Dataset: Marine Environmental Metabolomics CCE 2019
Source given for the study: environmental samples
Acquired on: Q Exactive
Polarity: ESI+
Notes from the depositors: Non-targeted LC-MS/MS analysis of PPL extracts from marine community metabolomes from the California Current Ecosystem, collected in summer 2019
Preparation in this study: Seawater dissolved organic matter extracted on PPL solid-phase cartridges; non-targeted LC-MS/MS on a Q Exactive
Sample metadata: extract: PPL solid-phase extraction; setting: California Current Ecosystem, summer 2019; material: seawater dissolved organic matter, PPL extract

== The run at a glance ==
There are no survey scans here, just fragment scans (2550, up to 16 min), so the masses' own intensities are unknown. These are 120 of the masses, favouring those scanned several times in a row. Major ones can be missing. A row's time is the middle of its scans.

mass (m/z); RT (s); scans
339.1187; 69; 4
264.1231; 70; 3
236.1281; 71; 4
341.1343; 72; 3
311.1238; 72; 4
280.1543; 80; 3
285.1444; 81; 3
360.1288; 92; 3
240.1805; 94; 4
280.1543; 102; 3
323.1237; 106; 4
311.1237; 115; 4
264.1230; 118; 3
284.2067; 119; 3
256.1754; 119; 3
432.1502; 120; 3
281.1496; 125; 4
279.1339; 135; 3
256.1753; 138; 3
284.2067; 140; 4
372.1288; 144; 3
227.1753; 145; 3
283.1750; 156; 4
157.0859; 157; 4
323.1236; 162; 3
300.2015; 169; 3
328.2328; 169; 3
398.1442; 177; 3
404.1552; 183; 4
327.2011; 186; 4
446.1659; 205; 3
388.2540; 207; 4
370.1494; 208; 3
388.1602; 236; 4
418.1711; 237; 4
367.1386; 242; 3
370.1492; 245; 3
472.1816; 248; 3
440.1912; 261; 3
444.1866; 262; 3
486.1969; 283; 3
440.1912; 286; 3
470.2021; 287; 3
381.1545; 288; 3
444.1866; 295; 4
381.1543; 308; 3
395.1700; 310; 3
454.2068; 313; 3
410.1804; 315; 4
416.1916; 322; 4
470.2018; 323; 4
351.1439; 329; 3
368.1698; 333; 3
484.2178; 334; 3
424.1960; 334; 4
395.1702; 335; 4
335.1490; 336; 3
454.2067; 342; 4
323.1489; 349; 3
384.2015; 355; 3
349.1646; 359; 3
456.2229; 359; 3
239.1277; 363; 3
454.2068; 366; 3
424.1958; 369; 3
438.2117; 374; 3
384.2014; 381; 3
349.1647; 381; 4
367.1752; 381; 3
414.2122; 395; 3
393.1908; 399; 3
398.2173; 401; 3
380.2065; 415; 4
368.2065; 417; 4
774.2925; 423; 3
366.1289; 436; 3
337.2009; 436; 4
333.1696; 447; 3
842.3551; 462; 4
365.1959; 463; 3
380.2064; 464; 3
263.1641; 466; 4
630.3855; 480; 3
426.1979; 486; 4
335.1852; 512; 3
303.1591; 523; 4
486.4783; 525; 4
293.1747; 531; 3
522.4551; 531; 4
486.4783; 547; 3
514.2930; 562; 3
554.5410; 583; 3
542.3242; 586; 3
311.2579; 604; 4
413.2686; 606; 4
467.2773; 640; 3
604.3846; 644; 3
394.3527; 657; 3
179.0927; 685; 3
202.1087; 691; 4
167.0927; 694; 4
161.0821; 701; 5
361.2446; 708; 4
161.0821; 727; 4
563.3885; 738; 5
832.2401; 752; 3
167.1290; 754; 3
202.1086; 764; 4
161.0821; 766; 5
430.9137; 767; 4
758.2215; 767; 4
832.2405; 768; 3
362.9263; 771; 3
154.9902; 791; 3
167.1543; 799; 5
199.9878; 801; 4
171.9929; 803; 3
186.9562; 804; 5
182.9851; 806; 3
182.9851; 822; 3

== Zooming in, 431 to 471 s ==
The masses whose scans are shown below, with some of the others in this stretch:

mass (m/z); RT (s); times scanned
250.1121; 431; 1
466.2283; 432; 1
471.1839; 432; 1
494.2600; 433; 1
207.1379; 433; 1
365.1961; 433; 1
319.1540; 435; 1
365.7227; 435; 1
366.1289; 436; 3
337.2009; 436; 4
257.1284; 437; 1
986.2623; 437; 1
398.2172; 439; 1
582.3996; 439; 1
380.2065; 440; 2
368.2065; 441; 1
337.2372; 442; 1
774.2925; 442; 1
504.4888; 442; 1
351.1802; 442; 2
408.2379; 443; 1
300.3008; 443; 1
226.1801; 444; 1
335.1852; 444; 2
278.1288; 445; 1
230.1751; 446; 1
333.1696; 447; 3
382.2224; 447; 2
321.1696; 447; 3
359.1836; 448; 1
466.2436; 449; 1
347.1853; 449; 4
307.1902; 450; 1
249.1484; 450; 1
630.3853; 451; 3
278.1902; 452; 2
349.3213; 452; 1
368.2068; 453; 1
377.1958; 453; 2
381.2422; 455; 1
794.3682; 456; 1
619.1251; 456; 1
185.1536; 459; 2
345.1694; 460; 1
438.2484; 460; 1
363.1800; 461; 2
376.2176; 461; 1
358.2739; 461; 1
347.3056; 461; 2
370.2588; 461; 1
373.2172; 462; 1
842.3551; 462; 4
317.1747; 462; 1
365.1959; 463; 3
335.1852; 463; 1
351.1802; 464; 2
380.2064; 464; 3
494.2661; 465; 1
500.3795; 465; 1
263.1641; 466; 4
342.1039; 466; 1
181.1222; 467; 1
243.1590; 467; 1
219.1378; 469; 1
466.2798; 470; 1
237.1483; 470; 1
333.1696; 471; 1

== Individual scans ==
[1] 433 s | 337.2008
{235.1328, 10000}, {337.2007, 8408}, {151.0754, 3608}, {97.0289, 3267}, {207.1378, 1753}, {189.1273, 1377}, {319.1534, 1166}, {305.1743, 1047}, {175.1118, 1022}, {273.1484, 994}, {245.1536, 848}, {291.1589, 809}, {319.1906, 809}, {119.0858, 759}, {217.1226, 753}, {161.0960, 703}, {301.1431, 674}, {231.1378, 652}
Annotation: Likely formula C19H28O5 ([M+H]+, ion C19H29O5+). (p = 0.82).
Annotated peaks:
  97.0289: C5H5O2+
  119.0858: C9H11+
  151.0754: C9H11O2+
  161.0960: C11H13O+
  175.1118: C12H15O+
  189.1273: C13H17O+
  207.1378: C13H19O2+
  217.1226: C14H17O2+
  231.1378: C15H19O2+
  235.1328: C14H19O3+
  245.1536: C16H21O2+ (loss of C3H8O3)
  319.1906: C19H27O4+ (loss of H2O)
  337.2007: C19H29O5+ precursor

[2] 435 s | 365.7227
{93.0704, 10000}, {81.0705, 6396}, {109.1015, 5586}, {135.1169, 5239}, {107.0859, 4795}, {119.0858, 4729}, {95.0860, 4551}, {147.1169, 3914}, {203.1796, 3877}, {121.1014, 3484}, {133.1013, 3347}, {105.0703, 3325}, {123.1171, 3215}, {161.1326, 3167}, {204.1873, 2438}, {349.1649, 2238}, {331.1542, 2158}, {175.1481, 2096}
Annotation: By mass alone: 161.1326 C12H17+, 147.1169 C11H15+, 135.1169 C10H15+, 123.1171 C9H15+, 119.0858 C9H11+, 109.1015 C8H13+, 107.0859 C8H11+, 105.0703 C8H9+, 95.0860 C7H11+, 93.0704 C7H9+, 81.0705 C6H9+. Formula: undetermined. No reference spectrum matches.

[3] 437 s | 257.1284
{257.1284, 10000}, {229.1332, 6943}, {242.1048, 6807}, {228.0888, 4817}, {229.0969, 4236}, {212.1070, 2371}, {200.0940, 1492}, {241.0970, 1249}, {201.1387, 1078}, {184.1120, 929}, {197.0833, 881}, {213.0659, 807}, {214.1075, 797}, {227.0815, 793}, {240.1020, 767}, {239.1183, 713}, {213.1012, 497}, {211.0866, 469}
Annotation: Composition C15H17N2O2+; not identified further.

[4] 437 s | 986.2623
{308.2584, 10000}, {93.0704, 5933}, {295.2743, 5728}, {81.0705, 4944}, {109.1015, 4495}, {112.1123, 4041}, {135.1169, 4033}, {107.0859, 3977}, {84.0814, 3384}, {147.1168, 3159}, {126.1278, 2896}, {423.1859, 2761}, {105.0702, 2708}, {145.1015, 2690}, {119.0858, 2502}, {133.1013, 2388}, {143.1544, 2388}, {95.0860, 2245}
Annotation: By mass alone: 143.1544 C8H19N2+, 135.1169 C10H15+, 126.1278 C8H16N+, 119.0858 C9H11+, 112.1123 C7H14N+, 109.1015 C8H13+, 107.0859 C8H11+, 105.0702 C8H9+, 95.0860 C7H11+, 93.0704 C7H9+, 84.0814 C5H10N+, 81.0705 C6H9+. Formula: undetermined. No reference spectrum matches.

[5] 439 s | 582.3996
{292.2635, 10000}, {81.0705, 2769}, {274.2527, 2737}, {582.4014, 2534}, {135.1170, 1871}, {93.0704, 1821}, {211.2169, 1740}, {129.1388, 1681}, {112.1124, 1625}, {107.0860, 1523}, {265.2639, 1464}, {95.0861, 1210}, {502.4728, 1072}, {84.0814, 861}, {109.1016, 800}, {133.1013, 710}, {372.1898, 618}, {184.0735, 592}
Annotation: By mass alone: 135.1170 C10H15+, 129.1388 C7H17N2+, 112.1124 C7H14N+, 109.1016 C8H13+, 107.0860 C8H11+, 95.0861 C7H11+, 93.0704 C7H9+, 84.0814 C5H10N+, 81.0705 C6H9+. Formula: undetermined. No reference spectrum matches.

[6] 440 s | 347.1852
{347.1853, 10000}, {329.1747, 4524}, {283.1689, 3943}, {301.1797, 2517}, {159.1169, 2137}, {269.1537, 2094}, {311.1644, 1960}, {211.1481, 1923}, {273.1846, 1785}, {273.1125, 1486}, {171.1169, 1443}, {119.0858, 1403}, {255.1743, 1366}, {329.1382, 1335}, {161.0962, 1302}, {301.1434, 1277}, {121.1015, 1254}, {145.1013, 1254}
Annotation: Composition C20H27O5+; not identified further. (p = 1.00).
Annotated peaks:
  119.0858: C9H11+
  159.1169: C12H15+
  161.0962: C11H13O+
  171.1169: C13H15+
  211.1481: C16H19+
  255.1743: C18H23O+ (loss of C2H4O4)
  269.1537: C18H21O2+ (loss of C2H6O3)
  273.1125: C16H17O4+ (loss of C4H10O)
  311.1644: C20H23O3+ (loss of 2 H2O)
  347.1853: C20H27O5+ precursor

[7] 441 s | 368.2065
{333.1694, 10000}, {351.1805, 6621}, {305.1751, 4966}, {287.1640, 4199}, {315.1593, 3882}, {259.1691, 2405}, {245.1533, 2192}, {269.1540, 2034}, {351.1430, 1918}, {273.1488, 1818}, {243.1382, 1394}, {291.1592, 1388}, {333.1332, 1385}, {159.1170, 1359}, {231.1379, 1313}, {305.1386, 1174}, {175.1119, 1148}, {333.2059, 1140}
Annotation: Likely formula C19H26O6 ([M+NH4]+, ion C19H30NO6+). (p = 0.96).
Annotated peaks:
  159.1170: C12H15+
  175.1119: C12H15O+
  231.1379: C15H19O2+
  243.1382: C16H19O2+
  269.1540: C18H21O2+
  273.1488: C17H21O3+
  291.1592: C17H23O4+ (loss of C2H7NO2)
  305.1386: C17H21O5+
  305.1751: C18H25O4+ (loss of CH5NO2)
  315.1593: C19H23O4+ (loss of 2 H2O + NH3)
  351.1805: C19H27O6+ (loss of NH3)

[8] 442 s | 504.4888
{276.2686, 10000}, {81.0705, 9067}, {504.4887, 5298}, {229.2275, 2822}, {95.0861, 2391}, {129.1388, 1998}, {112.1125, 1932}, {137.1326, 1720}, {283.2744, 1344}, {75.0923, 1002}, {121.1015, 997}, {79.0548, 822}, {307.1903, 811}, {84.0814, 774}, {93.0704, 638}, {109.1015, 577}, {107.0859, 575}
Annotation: Tentative composition C32H62N3O+. Another ion of the same compound would help confirm this. (p = 0.69).
Annotated peaks:
  75.0923: C3H11N2+
  79.0548: C6H7+
  81.0705: C6H9+
  84.0814: C5H10N+
  93.0704: C7H9+
  95.0861: C7H11+
  107.0859: C8H11+
  109.1015: C8H13+
  112.1125: C7H14N+
  129.1388: C7H17N2+
  137.1326: C10H17+
  229.2275: C13H29N2O+
  276.2686: C19H34N+
  283.2744: C17H35N2O+
  504.4887: C32H62N3O+ precursor

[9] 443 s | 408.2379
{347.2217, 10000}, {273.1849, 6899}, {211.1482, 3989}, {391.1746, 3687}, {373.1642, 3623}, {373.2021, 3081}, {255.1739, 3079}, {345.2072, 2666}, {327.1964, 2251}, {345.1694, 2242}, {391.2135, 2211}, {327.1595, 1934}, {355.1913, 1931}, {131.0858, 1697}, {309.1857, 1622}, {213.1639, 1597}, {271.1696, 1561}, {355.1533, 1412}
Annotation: Likely formula C22H30O6 ([M+NH4]+, ion C22H34NO6+). (p = 0.98).
Annotated peaks:
  131.0858: C10H11+
  211.1482: C16H19+
  213.1639: C16H21+
  271.1696: C18H23O2+
  273.1849: C18H25O2+
  309.1857: C21H25O2+
  327.1595: C20H23O4+
  327.1964: C21H27O3+
  345.2072: C21H29O4+ (loss of CH5NO2)
  355.1913: C22H27O4+ (loss of 2 H2O + NH3)
  373.2021: C22H29O5+ (loss of H2O + NH3)
  391.2135: C22H31O6+ (loss of NH3)

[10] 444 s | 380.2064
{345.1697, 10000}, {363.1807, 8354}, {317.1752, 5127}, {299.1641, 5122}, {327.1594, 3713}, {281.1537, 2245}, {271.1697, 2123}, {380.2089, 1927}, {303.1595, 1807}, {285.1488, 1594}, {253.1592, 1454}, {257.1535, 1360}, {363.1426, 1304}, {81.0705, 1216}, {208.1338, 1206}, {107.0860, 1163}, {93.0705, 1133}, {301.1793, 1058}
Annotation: Likely formula C20H26O6 ([M+NH4]+, ion C20H30NO6+). (p = 0.98).
Annotated peaks:
  81.0705: C6H9+
  93.0705: C7H9+
  107.0860: C8H11+
  208.1338: C12H18NO2+
  253.1592: C18H21O+
  257.1535: C17H21O2+
  271.1697: C18H23O2+
  281.1537: C19H21O2+
  285.1488: C18H21O3+
  303.1595: C18H23O4+ (loss of C2H7NO2)
  317.1752: C19H25O4+ (loss of CH5NO2)
  327.1594: C20H23O4+ (loss of 2 H2O + NH3)
  363.1807: C20H27O6+ (loss of NH3)
  380.2089: C20H30NO6+ precursor

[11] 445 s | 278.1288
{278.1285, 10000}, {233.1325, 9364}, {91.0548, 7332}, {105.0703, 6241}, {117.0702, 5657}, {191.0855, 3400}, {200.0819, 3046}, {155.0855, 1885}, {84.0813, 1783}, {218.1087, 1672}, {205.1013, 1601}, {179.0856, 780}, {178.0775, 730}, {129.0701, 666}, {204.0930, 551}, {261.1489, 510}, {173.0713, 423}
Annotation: Composition C17H16N3O+; not identified further. A better scan would help confirm this. (p = 0.96).
Annotated peaks:
  84.0813: C5H10N+
  91.0548: C7H7+
  105.0703: C8H9+
  117.0702: C9H9+
  129.0701: C10H9+
  155.0855: C12H11+
  173.0713: C10H9N2O+
  179.0856: C14H11+ (loss of C3H5N3O)
  191.0855: C15H11+ (loss of C2H5N3O)
  200.0819: C11H10N3O+ (loss of C6H6)
  205.1013: C16H13+ (loss of CH3N3O)
  278.1285: C17H16N3O+ precursor

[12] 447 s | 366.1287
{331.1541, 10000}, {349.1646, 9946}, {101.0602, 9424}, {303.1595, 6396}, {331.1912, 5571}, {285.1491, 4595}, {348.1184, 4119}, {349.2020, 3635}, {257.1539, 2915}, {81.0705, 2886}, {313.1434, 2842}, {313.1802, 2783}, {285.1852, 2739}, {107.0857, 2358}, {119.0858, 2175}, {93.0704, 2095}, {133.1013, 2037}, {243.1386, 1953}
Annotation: Mass differences fit H2O to 348.1184. By mass alone: 119.0858 C9H11+, 107.0857 C8H11+, 101.0602 C5H9O2+, 93.0704 C7H9+, 81.0705 C6H9+. Formula: undetermined. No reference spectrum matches.

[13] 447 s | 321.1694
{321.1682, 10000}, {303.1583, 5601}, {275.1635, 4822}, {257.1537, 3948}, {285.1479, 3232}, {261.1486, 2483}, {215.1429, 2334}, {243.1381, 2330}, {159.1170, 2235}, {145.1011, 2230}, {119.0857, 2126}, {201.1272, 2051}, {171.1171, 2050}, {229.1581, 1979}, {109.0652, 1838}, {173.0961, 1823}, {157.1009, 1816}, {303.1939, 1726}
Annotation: Mass differences fit C2H4O2 to 261.1486, CH2O2 + H2O to 257.1537, C6H10O5 to 159.1170. By mass alone: 171.1171 C13H15+, 159.1170 C12H15+, 119.0857 C9H11+, 109.0652 C7H9O+. Formula: undetermined. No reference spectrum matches.

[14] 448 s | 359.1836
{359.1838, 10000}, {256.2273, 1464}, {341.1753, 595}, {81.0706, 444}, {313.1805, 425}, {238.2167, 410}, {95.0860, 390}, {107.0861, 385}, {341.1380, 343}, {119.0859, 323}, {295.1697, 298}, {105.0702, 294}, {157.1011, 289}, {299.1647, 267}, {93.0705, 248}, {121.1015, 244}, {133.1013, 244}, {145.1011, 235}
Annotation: Tentative composition C19H28NaO5+. The call may need more than this one scan. (p = 0.54).
Annotated peaks:
  81.0706: C6H9+
  93.0705: C7H9+
  95.0860: C7H11+
  105.0702: C8H9+
  107.0861: C8H11+
  119.0859: C9H11+
  157.1011: C12H13+
  299.1647: C19H23O3+
  359.1838: C19H28NaO5+ precursor

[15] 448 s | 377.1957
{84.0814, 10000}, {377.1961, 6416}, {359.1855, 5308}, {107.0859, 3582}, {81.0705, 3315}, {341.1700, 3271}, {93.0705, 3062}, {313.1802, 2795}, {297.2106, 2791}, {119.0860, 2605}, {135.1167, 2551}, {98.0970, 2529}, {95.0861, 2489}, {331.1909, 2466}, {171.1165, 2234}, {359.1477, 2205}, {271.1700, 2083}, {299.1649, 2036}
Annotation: Mass differences fit H2O to 359.1855, CH2O2 to 331.1909, CH2O2 + H2O to 313.1802. By mass alone: 119.0860 C9H11+, 107.0859 C8H11+, 98.0970 C6H12N+, 95.0861 C7H11+, 93.0705 C7H9+, 84.0814 C5H10N+, 81.0705 C6H9+. Formula: undetermined. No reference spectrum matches.

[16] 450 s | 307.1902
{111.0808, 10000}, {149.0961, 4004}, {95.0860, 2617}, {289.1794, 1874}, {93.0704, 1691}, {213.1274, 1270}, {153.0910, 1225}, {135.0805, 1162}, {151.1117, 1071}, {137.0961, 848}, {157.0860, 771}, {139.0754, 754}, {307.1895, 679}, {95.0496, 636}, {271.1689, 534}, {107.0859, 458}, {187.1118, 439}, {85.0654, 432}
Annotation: Composition C18H27O4+; not identified further. A better scan would help confirm this. (p = 0.95).
Annotated peaks:
  85.0654: C5H9O+
  93.0704: C7H9+
  95.0496: C6H7O+
  95.0860: C7H11+
  107.0859: C8H11+
  111.0808: C7H11O+
  135.0805: C9H11O+
  137.0961: C9H13O+
  139.0754: C8H11O2+
  149.0961: C10H13O+
  151.1117: C10H15O+
  153.0910: C9H13O2+
  157.0860: C8H13O3+
  187.1118: C13H15O+
  213.1274: C15H17O+
  307.1895: C18H27O4+ precursor

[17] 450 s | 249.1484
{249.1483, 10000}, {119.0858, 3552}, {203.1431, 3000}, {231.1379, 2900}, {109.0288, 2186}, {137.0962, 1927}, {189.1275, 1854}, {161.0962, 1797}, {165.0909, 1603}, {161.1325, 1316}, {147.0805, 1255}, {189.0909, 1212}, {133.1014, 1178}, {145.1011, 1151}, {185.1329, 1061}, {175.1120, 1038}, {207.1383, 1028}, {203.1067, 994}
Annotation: Likely formula C15H20O3 ([M+H]+, ion C15H21O3+). (p = 0.79).
Annotated peaks:
  109.0288: C6H5O2+
  119.0858: C9H11+
  137.0962: C9H13O+
  147.0805: C10H11O+
  161.0962: C11H13O+ (loss of C4H8O2)
  161.1325: C12H17+ (loss of C3H4O3)
  165.0909: C10H13O2+ (loss of C5H8O)
  175.1120: C12H15O+ (loss of C3H6O2)
  185.1329: C14H17+ (loss of CH2O2 + H2O)
  189.0909: C12H13O2+ (loss of C3H8O)
  189.1275: C13H17O+ (loss of C2H4O2)
  203.1067: C13H15O2+ (loss of C2H6O)
  203.1431: C14H19O+ (loss of CH2O2)
  207.1383: C13H19O2+ (loss of C2H2O)
  231.1379: C15H19O2+ (loss of H2O)
  249.1483: C15H21O3+ precursor

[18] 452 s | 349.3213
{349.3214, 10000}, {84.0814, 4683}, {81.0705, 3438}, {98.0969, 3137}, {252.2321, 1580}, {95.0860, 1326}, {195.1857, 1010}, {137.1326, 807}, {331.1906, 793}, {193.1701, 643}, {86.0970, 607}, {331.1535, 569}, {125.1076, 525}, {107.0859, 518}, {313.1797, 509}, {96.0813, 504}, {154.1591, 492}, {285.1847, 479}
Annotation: Candidate ion formulas, none certain: C22H41N2O+, score 0.69. The first would be C22H40N2O as [M+H]+. Under C22H41N2O+: assigned product ions: 252.2321 C16H30NO+, 195.1857 C12H23N2+, 193.1701 C12H21N2+, 154.1591 C10H20N+, 137.1326 C10H17+, 125.1076 C7H13N2+, 107.0859 C8H11+, 98.0969 C6H12N+, 96.0813 C6H10N+, 95.0860 C7H11+, 86.0970 C5H12N+, 84.0814 C5H10N+, 81.0705 C6H9+. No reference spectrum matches.

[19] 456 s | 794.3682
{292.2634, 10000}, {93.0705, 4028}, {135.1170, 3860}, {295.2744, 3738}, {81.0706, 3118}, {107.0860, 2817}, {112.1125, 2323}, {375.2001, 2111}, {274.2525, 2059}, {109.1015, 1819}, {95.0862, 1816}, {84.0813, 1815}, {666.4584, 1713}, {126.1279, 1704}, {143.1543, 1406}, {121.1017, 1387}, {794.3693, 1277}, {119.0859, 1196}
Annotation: By mass alone: 135.1170 C10H15+, 126.1279 C8H16N+, 119.0859 C9H11+, 112.1125 C7H14N+, 109.1015 C8H13+, 107.0860 C8H11+, 95.0862 C7H11+, 93.0705 C7H9+, 84.0813 C5H10N+, 81.0706 C6H9+. Formula: undetermined. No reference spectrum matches.

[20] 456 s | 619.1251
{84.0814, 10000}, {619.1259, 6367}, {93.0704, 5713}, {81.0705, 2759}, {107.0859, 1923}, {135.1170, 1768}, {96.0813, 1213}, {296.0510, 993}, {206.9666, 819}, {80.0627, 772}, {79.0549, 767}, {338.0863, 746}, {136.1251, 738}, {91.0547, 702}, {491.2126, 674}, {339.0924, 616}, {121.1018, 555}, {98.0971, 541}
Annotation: Candidate ion formulas, none certain: C23H27N2O18+, score 0.53. The first would be C23H26N2O18 as [M+H]+. Under C23H27N2O18+: fragment formulas: 339.0924 C12H19O11+, 135.1170 C10H15+, 107.0859 C8H11+, 98.0971 C6H12N+, 96.0813 C6H10N+, 93.0704 C7H9+, 91.0547 C7H7+, 84.0814 C5H10N+, 81.0705 C6H9+, 79.0549 C6H7+. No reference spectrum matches.

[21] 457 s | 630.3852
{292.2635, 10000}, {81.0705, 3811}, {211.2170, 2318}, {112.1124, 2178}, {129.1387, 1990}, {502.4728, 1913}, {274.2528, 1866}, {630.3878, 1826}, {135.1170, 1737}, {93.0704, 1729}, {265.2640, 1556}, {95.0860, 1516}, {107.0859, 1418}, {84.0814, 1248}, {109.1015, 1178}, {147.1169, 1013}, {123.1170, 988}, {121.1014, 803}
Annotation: By mass alone: 147.1169 C11H15+, 135.1170 C10H15+, 129.1387 C7H17N2+, 123.1170 C9H15+, 112.1124 C7H14N+, 109.1015 C8H13+, 107.0859 C8H11+, 95.0860 C7H11+, 93.0704 C7H9+, 84.0814 C5H10N+, 81.0705 C6H9+. Formula: undetermined. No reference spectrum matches.

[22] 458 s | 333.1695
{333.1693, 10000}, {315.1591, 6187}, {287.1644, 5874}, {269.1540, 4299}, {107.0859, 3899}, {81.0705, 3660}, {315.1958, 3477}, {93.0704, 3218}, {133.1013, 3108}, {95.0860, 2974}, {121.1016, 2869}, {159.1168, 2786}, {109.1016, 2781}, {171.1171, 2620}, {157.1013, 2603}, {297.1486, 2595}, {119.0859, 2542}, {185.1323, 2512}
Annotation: Composition C19H25O5+; not identified further. (p = 1.00).
Annotated peaks:
  81.0705: C6H9+
  93.0704: C7H9+
  95.0860: C7H11+
  107.0859: C8H11+
  109.1016: C8H13+
  119.0859: C9H11+
  157.1013: C12H13+
  159.1168: C12H15+
  171.1171: C13H15+
  185.1323: C14H17+
  269.1540: C18H21O2+ (loss of CH2O2 + H2O)
  287.1644: C18H23O3+ (loss of CH2O2)
  333.1693: C19H25O5+ precursor

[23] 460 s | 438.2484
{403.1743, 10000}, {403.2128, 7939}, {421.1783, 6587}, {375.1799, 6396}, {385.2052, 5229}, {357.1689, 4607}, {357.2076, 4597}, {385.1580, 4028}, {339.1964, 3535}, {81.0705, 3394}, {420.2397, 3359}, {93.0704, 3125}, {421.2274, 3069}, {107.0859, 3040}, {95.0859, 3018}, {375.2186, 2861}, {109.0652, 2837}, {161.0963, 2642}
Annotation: Composition C23H36NO7+; not identified further. (p = 0.98).
Annotated peaks:
  81.0705: C6H9+
  93.0704: C7H9+
  95.0859: C7H11+
  107.0859: C8H11+
  109.0652: C7H9O+
  161.0963: C11H13O+
  339.1964: C22H27O3+
  357.2076: C22H29O4+
  375.2186: C22H31O5+ (loss of CH5NO2)
  403.2128: C23H31O6+ (loss of H2O + NH3)
  420.2397: C23H34NO6+ (loss of H2O)

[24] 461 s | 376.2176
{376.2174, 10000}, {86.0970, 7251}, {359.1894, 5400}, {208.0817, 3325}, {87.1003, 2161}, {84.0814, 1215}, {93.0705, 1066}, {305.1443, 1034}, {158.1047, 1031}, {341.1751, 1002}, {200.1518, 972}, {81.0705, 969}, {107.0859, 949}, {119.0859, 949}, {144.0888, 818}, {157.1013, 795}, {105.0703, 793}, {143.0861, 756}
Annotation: By mass alone: 157.1013 C12H13+, 143.0861 C11H11+, 119.0859 C9H11+, 107.0859 C8H11+, 105.0703 C8H9+, 93.0705 C7H9+, 86.0970 C5H12N+, 84.0814 C5H10N+, 81.0705 C6H9+. Formula: undetermined. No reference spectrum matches.

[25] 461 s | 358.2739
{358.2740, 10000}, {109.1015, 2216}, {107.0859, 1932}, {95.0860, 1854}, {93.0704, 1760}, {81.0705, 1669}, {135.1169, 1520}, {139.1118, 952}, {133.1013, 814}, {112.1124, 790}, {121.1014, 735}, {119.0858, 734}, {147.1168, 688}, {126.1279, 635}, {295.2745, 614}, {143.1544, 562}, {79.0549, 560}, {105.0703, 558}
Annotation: Tentative composition C23H36NO2+. (p = 0.83).
Possible structures for C23H35NO2 [M+H]+ (probability):
  CC(C)CC(=O)C1CCC2C3CCC4NC(=O)C=CC4(C)C3CCC12C, p=0.14
  CCC(C)C(=O)C1CCC2C3CCC4NC(=O)C=CC4(C)C3CCC12C, p=0.06
  not listed, p=0.80
Annotated peaks:
  79.0549: C6H7+
  81.0705: C6H9+
  93.0704: C7H9+
  95.0860: C7H11+
  105.0703: C8H9+
  107.0859: C8H11+
  109.1015: C8H13+
  112.1124: C7H14N+
  119.0858: C9H11+
  126.1279: C8H16N+
  135.1169: C10H15+
  139.1118: C9H15O+
  147.1168: C11H15+
  358.2740: C23H36NO2+ precursor

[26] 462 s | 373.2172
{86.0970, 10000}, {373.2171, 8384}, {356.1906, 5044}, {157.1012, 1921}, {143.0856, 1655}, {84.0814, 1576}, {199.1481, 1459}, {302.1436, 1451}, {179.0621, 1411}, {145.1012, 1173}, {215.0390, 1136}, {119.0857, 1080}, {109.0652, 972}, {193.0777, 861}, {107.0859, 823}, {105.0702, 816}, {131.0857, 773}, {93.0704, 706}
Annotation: Mass differences fit NH3 to 356.1906. By mass alone: 143.0856 C11H11+, 131.0857 C10H11+, 119.0857 C9H11+, 109.0652 C7H9O+, 107.0859 C8H11+, 105.0702 C8H9+, 93.0704 C7H9+, 86.0970 C5H12N+, 84.0814 C5H10N+. Formula: undetermined. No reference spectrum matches.

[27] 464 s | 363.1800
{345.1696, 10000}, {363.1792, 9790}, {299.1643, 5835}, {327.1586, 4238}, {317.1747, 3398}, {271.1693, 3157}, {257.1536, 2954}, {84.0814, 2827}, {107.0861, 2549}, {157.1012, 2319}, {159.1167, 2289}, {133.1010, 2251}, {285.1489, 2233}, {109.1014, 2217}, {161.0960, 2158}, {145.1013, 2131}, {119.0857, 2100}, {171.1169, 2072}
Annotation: Mass differences fit H2O to 345.1696, CH2O2 to 317.1747, CH2O2 + H2O to 299.1643. By mass alone: 171.1169 C13H15+, 119.0857 C9H11+, 109.1014 C8H13+, 107.0861 C8H11+, 84.0814 C5H10N+. Formula: undetermined. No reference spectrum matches.

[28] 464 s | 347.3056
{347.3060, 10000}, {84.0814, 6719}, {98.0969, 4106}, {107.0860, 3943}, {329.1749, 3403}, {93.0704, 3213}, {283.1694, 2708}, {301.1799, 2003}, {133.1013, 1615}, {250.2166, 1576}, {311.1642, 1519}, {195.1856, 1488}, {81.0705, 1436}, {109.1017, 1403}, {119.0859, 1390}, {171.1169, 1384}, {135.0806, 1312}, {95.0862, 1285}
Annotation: Candidate ion formulas, none certain: C22H39N2O+, score 0.53. The first would be C22H38N2O as [M+H]+. Under C22H39N2O+: peaks explained: 250.2166 C16H28NO+, 195.1856 C12H23N2+, 171.1169 C13H15+, 135.0806 C9H11O+, 119.0859 C9H11+, 109.1017 C8H13+, 107.0860 C8H11+, 98.0969 C6H12N+, 95.0862 C7H11+, 93.0704 C7H9+, 84.0814 C5H10N+, 81.0705 C6H9+. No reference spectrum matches.

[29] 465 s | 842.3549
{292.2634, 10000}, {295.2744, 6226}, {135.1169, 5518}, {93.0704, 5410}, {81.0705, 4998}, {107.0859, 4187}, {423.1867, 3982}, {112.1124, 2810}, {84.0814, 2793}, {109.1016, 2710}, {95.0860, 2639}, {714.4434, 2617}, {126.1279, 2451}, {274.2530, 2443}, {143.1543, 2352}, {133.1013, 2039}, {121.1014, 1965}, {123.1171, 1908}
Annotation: By mass alone: 143.1543 C8H19N2+, 135.1169 C10H15+, 126.1279 C8H16N+, 123.1171 C9H15+, 112.1124 C7H14N+, 109.1016 C8H13+, 107.0859 C8H11+, 95.0860 C7H11+, 93.0704 C7H9+, 84.0814 C5H10N+, 81.0705 C6H9+. Formula: undetermined. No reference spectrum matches.

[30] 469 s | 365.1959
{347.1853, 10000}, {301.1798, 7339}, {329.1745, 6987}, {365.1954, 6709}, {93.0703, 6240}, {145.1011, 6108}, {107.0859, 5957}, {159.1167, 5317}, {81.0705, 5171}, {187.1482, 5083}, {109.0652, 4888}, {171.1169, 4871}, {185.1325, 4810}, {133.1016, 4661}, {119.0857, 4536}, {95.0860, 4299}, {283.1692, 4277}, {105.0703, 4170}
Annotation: Likely formula C20H28O6 ([M+H]+, ion C20H29O6+). (p = 0.92).
Possible structures for C20H28O6 [M+H]+ (probability):
  CC12CCCC34COC(C)(CC(OC1=O)C23)C41CCC2(COC(O)C2)O1, p=0.07
  Amarolide, CC1CC(O)C(=O)C2(C)C1CC1OC(=O)CC3C(C)C(=O)C(O)C2C13C, p=0.04
  not listed, p=0.89
Annotated peaks:
  81.0705: C6H9+
  93.0703: C7H9+
  95.0860: C7H11+
  105.0703: C8H9+
  107.0859: C8H11+
  109.0652: C7H9O+
  119.0857: C9H11+
  159.1167: C12H15+
  171.1169: C13H15+
  185.1325: C14H17+
  187.1482: C14H19+
  365.1954: C20H29O6+ precursor

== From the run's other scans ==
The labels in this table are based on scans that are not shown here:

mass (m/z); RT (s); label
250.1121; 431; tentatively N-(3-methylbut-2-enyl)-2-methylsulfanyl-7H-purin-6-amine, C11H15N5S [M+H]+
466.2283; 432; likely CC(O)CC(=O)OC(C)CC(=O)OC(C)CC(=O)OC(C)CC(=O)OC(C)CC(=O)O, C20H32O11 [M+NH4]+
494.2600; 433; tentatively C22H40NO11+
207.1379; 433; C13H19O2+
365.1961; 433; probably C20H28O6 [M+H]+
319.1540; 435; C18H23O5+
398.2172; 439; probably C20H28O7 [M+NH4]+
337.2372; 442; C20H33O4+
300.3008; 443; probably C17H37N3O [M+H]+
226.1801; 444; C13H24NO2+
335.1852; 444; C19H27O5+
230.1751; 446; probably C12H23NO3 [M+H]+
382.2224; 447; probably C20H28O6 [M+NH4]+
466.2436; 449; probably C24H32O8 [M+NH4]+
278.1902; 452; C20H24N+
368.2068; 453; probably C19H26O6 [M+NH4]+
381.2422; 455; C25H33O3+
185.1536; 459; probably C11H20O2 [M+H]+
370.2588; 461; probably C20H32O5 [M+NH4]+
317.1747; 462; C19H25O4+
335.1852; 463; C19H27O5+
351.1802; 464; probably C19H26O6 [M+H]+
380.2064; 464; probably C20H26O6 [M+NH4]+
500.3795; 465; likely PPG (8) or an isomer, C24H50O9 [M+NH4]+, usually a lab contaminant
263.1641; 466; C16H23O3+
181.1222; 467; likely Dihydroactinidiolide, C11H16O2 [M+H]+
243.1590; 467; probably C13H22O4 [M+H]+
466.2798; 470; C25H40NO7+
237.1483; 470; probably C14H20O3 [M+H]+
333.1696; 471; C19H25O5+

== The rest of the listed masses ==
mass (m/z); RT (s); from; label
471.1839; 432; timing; probably [M+Na]+ of the molecule that gives 466.2283 (C20H32O11)
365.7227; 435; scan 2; not assigned
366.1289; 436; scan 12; not assigned
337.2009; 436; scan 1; probably C19H28O5 [M+H]+
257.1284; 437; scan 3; probably C15H17N2O2+
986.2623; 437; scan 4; not assigned
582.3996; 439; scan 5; not assigned
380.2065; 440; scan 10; probably C20H26O6 [M+NH4]+
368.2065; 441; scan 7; probably C19H26O6 [M+NH4]+
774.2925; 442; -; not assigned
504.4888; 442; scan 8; tentatively C32H62N3O+
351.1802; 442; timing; probably [M+H]+ of the molecule that gives 368.2065 (C19H26O6)
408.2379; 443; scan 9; probably C22H30O6 [M+NH4]+
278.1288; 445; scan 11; probably C17H16N3O+
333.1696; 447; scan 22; C19H25O5+
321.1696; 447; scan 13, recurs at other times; not assigned (perhaps background, or a peak's tail)
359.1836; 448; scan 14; tentatively C19H28NaO5+
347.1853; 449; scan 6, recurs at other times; C20H27O5+ (perhaps background, or a peak's tail)
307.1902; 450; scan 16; probably C18H27O4+
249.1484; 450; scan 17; probably C15H20O3 [M+H]+
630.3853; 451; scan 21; not assigned
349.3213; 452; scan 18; not assigned
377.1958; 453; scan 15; not assigned
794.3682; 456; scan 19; not assigned
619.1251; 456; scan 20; not assigned
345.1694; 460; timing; probably [M+H-H2O]+ of the molecule that gives 380.2064 (C20H26O6)
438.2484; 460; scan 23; C23H36NO7+
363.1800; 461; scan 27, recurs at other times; not assigned (perhaps background, or a peak's tail)
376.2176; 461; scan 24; not assigned
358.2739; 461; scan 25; tentatively C23H36NO2+
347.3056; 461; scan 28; not assigned
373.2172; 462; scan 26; not assigned
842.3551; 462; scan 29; not assigned
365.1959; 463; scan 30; probably C20H28O6 [M+H]+
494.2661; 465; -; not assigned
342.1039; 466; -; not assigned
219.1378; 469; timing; probably [M+H-H2O]+ of the molecule that gives 237.1483 (C14H20O3)

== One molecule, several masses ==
- At 432 s, 2 masses probably come from one molecule, likely CC(O)CC(=O)OC(C)CC(=O)OC(C)CC(=O)OC(C)CC(=O)OC(C)CC(=O)O (C20H32O11): 466.2283 [M+NH4]+ and 471.1839 [M+Na]+.
- At 441 s, 2 masses probably come from one molecule, C19H26O6: 368.2065 [M+NH4]+ and 351.1802 [M+H]+.
- At 464 s, 2 masses probably come from one molecule, C20H26O6: 380.2064 [M+NH4]+ and 345.1694 [M+H-H2O]+.
- At 470 s, 2 masses probably come from one molecule, C14H20O3: 237.1483 [M+H]+ and 219.1378 [M+H-H2O]+.